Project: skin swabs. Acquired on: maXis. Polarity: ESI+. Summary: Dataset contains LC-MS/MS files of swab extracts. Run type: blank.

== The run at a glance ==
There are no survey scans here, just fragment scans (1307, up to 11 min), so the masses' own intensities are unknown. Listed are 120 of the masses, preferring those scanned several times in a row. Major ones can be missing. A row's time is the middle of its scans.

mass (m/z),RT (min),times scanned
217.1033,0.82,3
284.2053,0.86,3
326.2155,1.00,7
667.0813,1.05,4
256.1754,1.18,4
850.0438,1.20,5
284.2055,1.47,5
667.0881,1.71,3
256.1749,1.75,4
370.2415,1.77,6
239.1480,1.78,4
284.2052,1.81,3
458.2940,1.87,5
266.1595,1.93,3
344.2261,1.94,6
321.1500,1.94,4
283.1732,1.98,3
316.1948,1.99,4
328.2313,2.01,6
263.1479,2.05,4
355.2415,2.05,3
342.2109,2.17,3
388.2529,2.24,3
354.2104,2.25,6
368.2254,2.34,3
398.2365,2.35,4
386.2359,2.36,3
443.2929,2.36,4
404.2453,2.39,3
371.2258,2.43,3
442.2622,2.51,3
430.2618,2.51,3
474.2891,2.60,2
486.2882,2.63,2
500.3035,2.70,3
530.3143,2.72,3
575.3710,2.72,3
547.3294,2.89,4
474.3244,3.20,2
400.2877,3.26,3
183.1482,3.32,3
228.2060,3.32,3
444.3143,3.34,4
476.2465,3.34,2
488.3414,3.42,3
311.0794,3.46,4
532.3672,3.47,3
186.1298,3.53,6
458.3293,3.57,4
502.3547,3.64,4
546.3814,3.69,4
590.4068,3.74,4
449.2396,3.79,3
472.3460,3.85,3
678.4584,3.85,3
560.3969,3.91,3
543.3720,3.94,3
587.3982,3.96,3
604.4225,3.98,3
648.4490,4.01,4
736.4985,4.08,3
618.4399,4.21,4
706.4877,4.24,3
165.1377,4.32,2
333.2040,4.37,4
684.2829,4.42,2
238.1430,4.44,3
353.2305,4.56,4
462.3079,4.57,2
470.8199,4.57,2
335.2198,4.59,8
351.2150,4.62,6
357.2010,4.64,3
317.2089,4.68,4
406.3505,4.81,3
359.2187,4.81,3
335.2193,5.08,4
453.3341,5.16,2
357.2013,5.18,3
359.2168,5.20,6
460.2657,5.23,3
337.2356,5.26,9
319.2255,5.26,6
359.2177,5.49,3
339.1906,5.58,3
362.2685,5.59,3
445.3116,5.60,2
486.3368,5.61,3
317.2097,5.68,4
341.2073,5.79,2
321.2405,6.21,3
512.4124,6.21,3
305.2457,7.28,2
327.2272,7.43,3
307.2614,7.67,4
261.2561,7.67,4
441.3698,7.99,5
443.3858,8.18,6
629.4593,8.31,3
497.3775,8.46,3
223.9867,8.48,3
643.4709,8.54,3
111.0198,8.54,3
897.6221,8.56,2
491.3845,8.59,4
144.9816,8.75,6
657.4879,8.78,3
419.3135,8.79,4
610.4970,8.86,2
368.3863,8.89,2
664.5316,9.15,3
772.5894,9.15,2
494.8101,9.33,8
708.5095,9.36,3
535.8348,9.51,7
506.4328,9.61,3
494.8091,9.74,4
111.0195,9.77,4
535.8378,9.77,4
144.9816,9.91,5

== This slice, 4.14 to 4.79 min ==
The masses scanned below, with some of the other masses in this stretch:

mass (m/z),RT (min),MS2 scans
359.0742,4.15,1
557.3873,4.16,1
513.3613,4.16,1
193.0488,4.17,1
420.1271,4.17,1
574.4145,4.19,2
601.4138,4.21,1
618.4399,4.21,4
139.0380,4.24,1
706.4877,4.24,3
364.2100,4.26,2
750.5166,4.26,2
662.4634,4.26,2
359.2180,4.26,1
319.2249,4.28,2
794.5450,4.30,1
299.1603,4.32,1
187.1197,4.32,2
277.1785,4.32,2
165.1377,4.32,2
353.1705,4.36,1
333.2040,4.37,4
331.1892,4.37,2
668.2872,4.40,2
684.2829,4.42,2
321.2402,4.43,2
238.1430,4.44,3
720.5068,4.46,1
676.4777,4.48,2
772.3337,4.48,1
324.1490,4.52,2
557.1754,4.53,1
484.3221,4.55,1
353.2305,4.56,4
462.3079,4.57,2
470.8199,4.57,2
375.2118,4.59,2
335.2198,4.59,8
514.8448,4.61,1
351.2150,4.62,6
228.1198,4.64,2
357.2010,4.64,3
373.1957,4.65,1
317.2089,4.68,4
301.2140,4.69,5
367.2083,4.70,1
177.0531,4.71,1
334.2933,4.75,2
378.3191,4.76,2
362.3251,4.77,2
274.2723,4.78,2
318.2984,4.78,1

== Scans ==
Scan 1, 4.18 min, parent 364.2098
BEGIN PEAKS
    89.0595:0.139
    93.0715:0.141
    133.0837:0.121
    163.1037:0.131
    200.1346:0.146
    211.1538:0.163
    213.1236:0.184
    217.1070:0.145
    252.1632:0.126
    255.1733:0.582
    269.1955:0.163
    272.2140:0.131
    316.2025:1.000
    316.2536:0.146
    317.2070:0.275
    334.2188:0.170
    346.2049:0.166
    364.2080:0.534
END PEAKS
Tentative composition C20H30NO5+. This scan alone may not settle the call.

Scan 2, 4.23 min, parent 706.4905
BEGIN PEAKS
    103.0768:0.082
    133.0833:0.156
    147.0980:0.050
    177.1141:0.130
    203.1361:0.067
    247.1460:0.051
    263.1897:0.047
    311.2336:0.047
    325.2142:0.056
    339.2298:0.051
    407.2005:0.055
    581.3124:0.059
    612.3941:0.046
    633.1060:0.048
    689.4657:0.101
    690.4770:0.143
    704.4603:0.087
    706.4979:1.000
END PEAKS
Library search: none. No formula scored well. Losses from the precursor: NH3 to 689.4657. Fragments with one fitting formula: 103.0768 C5H11O2+.

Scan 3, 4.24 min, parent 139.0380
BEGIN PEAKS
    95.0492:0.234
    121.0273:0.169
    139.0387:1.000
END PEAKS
Ion C7H7O3+, likely [M+H]+ of C7H6O3; structure open. (p = 0.97)

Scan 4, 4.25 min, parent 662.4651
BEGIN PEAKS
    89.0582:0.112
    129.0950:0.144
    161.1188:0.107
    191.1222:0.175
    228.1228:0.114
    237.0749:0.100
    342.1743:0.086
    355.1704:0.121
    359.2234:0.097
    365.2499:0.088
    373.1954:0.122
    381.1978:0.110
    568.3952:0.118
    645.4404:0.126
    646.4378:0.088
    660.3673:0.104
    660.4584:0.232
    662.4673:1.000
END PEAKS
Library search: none. No formula scored well. Losses from the precursor: NH3 to 645.4404. Fragments with one fitting formula: 89.0582 C4H9O2+. Possible markers: 89.0582 (polyethylene glycol unit).

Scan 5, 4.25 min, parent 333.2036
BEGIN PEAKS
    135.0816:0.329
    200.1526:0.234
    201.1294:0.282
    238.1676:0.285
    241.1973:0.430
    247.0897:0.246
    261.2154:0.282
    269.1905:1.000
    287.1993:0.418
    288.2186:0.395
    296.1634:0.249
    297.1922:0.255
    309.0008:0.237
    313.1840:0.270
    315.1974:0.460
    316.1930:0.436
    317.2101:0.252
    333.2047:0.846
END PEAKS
Tentative composition C20H29O4+. Much of the strong signal is not assigned to this ion.

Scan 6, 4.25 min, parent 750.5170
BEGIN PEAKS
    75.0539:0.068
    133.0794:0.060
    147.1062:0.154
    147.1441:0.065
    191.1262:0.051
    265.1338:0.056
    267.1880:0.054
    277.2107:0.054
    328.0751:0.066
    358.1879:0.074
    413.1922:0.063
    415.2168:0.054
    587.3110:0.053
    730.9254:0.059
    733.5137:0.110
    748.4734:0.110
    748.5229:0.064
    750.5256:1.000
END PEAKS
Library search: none. No formula scored well. Fragments with one fitting formula: 75.0539 C2H7N2O+.

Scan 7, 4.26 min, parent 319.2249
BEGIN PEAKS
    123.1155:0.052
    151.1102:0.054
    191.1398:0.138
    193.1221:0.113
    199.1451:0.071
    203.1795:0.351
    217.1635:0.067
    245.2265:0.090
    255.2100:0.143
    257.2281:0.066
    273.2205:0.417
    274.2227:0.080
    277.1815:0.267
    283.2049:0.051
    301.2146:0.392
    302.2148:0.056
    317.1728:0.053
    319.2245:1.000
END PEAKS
Fragments: 301.2146 C20H29O2+, 277.1815 C17H25O3+, 273.2205 C19H29O+, 255.2100 C19H27+, 203.1795 C15H23+, 193.1221 C12H17O2+. Composition C20H31O3+; not identified further. (p = 1.00)

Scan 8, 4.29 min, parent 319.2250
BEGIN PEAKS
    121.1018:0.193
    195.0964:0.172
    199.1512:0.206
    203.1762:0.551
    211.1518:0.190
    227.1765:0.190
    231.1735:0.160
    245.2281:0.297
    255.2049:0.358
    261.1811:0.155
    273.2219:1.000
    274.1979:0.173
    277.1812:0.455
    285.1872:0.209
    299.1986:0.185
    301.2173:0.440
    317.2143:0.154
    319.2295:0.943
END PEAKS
Composition C20H31O3+; not identified further.

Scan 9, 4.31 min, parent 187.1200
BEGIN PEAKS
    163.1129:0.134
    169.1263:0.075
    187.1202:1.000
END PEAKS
Composition C10H16N2Na+; not identified further. This ion alone may not settle the call.

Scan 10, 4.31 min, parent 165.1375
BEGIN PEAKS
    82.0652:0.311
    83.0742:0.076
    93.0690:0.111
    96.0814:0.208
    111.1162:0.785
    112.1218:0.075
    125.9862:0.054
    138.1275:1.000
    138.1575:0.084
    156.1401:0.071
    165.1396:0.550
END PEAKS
Ion C10H17N2+, likely [M+H]+ of C10H16N2; structure open. (p = 0.95)

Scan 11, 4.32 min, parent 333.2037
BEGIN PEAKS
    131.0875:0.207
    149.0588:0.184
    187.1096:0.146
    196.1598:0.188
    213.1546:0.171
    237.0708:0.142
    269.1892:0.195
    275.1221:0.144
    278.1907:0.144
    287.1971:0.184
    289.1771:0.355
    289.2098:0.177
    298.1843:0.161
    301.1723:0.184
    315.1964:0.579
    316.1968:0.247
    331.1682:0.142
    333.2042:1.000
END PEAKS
Fragments: 315.1964 C20H27O3+, 289.1771 C18H25O3+. Tentatively Marrubiin, CC1CC2OC(=O)C3(C)CCCC(C)(C23)C1(O)CCc1ccoc1 (C20H28O4, [M+H]+).

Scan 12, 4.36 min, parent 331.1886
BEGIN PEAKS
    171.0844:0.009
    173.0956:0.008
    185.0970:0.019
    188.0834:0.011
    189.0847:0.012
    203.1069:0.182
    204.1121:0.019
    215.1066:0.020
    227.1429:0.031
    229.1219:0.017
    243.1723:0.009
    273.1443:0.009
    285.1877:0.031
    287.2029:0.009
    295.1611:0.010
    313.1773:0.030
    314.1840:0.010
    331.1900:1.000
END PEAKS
Peaks explained: 313.1773 C20H25O3+, 285.1877 C19H25O2+, 227.1429 C16H19O+, 203.1069 C13H15O2+. Composition C20H27O4+; not identified further. (p = 0.97)

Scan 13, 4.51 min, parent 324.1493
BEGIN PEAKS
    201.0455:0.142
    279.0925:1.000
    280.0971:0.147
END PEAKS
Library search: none. Candidate ion formulas, none certain: C22H18N3+ 0.57. Losses from the precursor: C2H7N to 279.0925.

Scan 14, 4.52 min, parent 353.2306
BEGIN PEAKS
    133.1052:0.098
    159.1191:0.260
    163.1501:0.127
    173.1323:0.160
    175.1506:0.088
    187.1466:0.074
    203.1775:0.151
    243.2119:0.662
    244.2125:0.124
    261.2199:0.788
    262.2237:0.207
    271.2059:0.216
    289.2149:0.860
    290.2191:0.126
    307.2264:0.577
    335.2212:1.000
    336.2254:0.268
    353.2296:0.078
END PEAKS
Composition C20H33O5+; not identified further. (p = 1.00)

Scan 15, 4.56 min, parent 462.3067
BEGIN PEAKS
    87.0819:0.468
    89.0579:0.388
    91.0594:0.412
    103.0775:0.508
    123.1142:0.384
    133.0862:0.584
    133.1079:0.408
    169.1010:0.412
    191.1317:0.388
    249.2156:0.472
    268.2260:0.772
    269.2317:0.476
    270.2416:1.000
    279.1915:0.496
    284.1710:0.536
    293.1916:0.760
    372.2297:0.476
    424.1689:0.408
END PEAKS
Tentative composition C23H44NO8+. The call may need more than this one scan. (p = 0.66)

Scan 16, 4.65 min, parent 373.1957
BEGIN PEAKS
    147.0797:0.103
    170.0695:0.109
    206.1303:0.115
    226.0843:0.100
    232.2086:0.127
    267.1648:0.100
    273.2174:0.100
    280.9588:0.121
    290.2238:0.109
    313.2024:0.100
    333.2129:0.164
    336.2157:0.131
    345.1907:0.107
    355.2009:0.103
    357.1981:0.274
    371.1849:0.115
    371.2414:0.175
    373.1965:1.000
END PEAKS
Composition C20H30NaO5+; not identified further. This ion alone may not settle the call.

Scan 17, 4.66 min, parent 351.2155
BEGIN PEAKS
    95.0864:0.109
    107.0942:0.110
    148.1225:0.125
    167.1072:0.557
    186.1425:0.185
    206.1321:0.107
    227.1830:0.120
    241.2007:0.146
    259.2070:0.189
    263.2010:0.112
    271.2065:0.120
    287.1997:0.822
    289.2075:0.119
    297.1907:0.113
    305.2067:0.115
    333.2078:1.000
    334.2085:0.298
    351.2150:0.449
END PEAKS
Assigned ions: 333.2078 C20H29O4+, 287.1997 C19H27O2+, 167.1072 C10H15O2+. Composition C20H31O5+; not identified further. (p = 0.99)

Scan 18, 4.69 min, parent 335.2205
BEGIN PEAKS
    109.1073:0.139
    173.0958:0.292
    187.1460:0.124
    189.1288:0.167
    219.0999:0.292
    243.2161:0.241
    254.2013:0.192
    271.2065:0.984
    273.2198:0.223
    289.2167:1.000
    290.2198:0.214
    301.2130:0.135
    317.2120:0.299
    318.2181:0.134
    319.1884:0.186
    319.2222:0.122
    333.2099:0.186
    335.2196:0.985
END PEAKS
Composition C20H31O4+; not identified further. (p = 0.99)

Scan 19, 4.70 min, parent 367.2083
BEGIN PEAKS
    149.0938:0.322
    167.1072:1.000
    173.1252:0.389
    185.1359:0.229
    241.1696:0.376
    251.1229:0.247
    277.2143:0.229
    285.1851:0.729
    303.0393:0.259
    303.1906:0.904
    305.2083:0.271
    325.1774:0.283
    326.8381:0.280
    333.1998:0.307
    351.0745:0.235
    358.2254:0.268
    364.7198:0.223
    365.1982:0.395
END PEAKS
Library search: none. No formula scored well. Losses from the precursor: CH2O2 + H2O to 303.1906.

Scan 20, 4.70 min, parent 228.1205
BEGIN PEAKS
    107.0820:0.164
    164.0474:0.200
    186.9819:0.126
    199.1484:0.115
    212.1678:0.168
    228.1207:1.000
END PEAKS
Composition C9H19NNaO4+; not identified further. This ion alone may not settle the call.

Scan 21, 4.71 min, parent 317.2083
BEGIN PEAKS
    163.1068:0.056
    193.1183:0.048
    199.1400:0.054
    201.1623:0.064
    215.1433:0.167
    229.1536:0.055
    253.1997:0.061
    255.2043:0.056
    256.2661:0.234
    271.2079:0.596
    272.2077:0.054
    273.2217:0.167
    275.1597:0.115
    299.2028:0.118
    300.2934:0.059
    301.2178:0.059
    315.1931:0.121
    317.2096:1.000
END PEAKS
Fragments: 299.2028 C20H27O2+, 273.2217 C19H29O+, 271.2079 C19H27O+, 215.1433 C15H19O+. Ion C20H29O3+, likely [M+H]+ of C20H28O3; structure open. (p = 0.77)

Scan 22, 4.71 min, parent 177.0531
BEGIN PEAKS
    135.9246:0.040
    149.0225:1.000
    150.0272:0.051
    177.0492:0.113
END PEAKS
Ion C10H9O3+, likely [M+H]+ of C10H8O3; structure open. (p = 0.78)

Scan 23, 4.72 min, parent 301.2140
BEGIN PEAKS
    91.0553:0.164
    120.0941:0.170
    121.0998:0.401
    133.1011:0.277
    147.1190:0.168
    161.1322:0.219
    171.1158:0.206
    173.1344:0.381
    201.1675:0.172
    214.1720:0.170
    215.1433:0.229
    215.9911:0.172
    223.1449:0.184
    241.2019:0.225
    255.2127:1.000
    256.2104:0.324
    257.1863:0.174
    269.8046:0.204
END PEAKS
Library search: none. No formula scored well.

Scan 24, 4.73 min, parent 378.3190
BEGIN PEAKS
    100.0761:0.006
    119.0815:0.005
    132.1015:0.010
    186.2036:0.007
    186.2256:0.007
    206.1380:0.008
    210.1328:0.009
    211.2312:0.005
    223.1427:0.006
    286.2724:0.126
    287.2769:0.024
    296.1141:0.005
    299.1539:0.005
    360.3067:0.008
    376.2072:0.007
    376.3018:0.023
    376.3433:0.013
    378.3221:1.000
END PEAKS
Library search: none. Candidate ion formulas, none certain: C20H44NO5+ 0.70. If right, neutral C20H43NO5, [M+H]+. Assuming C20H44NO5+: fragment formulas: 360.3067 C20H42NO4+, 286.2724 C17H36NO2+, 210.1328 C8H20NO5+, 206.1380 C9H20NO4+, 132.1015 C6H14NO2+, 100.0761 C5H10NO+.

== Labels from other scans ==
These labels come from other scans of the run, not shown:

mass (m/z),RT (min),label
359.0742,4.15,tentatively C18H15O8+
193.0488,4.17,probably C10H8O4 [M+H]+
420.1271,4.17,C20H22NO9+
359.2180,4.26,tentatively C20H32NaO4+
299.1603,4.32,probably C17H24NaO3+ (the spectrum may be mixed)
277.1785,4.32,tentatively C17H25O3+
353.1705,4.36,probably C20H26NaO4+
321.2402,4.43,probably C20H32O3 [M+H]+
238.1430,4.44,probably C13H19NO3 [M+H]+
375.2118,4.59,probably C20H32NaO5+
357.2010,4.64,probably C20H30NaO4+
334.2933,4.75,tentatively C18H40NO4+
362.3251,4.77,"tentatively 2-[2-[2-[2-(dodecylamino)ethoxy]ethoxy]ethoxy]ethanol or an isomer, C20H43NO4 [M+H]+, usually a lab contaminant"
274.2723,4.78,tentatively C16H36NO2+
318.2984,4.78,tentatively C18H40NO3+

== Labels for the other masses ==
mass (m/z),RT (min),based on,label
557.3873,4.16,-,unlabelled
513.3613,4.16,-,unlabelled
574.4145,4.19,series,"likely a PEG-type polymer or detergent, one of a series with steps of C2H4O"
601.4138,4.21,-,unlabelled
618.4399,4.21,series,"likely a PEG-type polymer or detergent, one of a series with steps of C2H4O"
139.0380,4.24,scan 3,probably C7H6O3 [M+H]+
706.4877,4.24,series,"likely a PEG-type polymer or detergent, one of a series with steps of C2H4O"
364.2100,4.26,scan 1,tentatively C20H30NO5+
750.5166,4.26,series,"likely a PEG-type polymer or detergent, one of a series with steps of C2H4O"
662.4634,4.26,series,"likely a PEG-type polymer or detergent, one of a series with steps of C2H4O"
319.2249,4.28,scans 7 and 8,C20H31O3+
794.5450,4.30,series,"likely a PEG-type polymer or detergent, one of a series with steps of C2H4O"
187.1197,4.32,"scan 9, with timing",probably [M+Na]+ of the molecule that gives 165.1377 (C10H16N2)
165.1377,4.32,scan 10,probably C10H16N2 [M+H]+
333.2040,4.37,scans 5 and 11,"tentatively Marrubiin, C20H28O4 [M+H]+"
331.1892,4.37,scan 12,C20H27O4+
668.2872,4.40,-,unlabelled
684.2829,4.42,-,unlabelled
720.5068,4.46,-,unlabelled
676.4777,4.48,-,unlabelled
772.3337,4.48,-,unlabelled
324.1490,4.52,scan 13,unlabelled
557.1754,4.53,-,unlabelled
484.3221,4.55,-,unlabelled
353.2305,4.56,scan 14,C20H33O5+
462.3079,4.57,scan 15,tentatively C23H44NO8+
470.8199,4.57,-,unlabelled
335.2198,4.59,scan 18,C20H31O4+
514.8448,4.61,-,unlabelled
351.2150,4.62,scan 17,C20H31O5+
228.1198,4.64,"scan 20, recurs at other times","probably C9H19NNaO4+ (perhaps background, or a peak's tail)"
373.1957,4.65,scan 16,probably C20H30NaO5+
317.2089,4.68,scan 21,probably C20H28O3 [M+H]+
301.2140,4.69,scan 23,unlabelled
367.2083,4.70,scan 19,unlabelled
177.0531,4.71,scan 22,probably C10H8O3 [M+H]+
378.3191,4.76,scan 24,unlabelled

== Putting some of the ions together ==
- At 4.32 min, 2 masses probably come from one molecule, C10H16N2: 165.1377 [M+H]+ and 187.1197 [M+Na]+.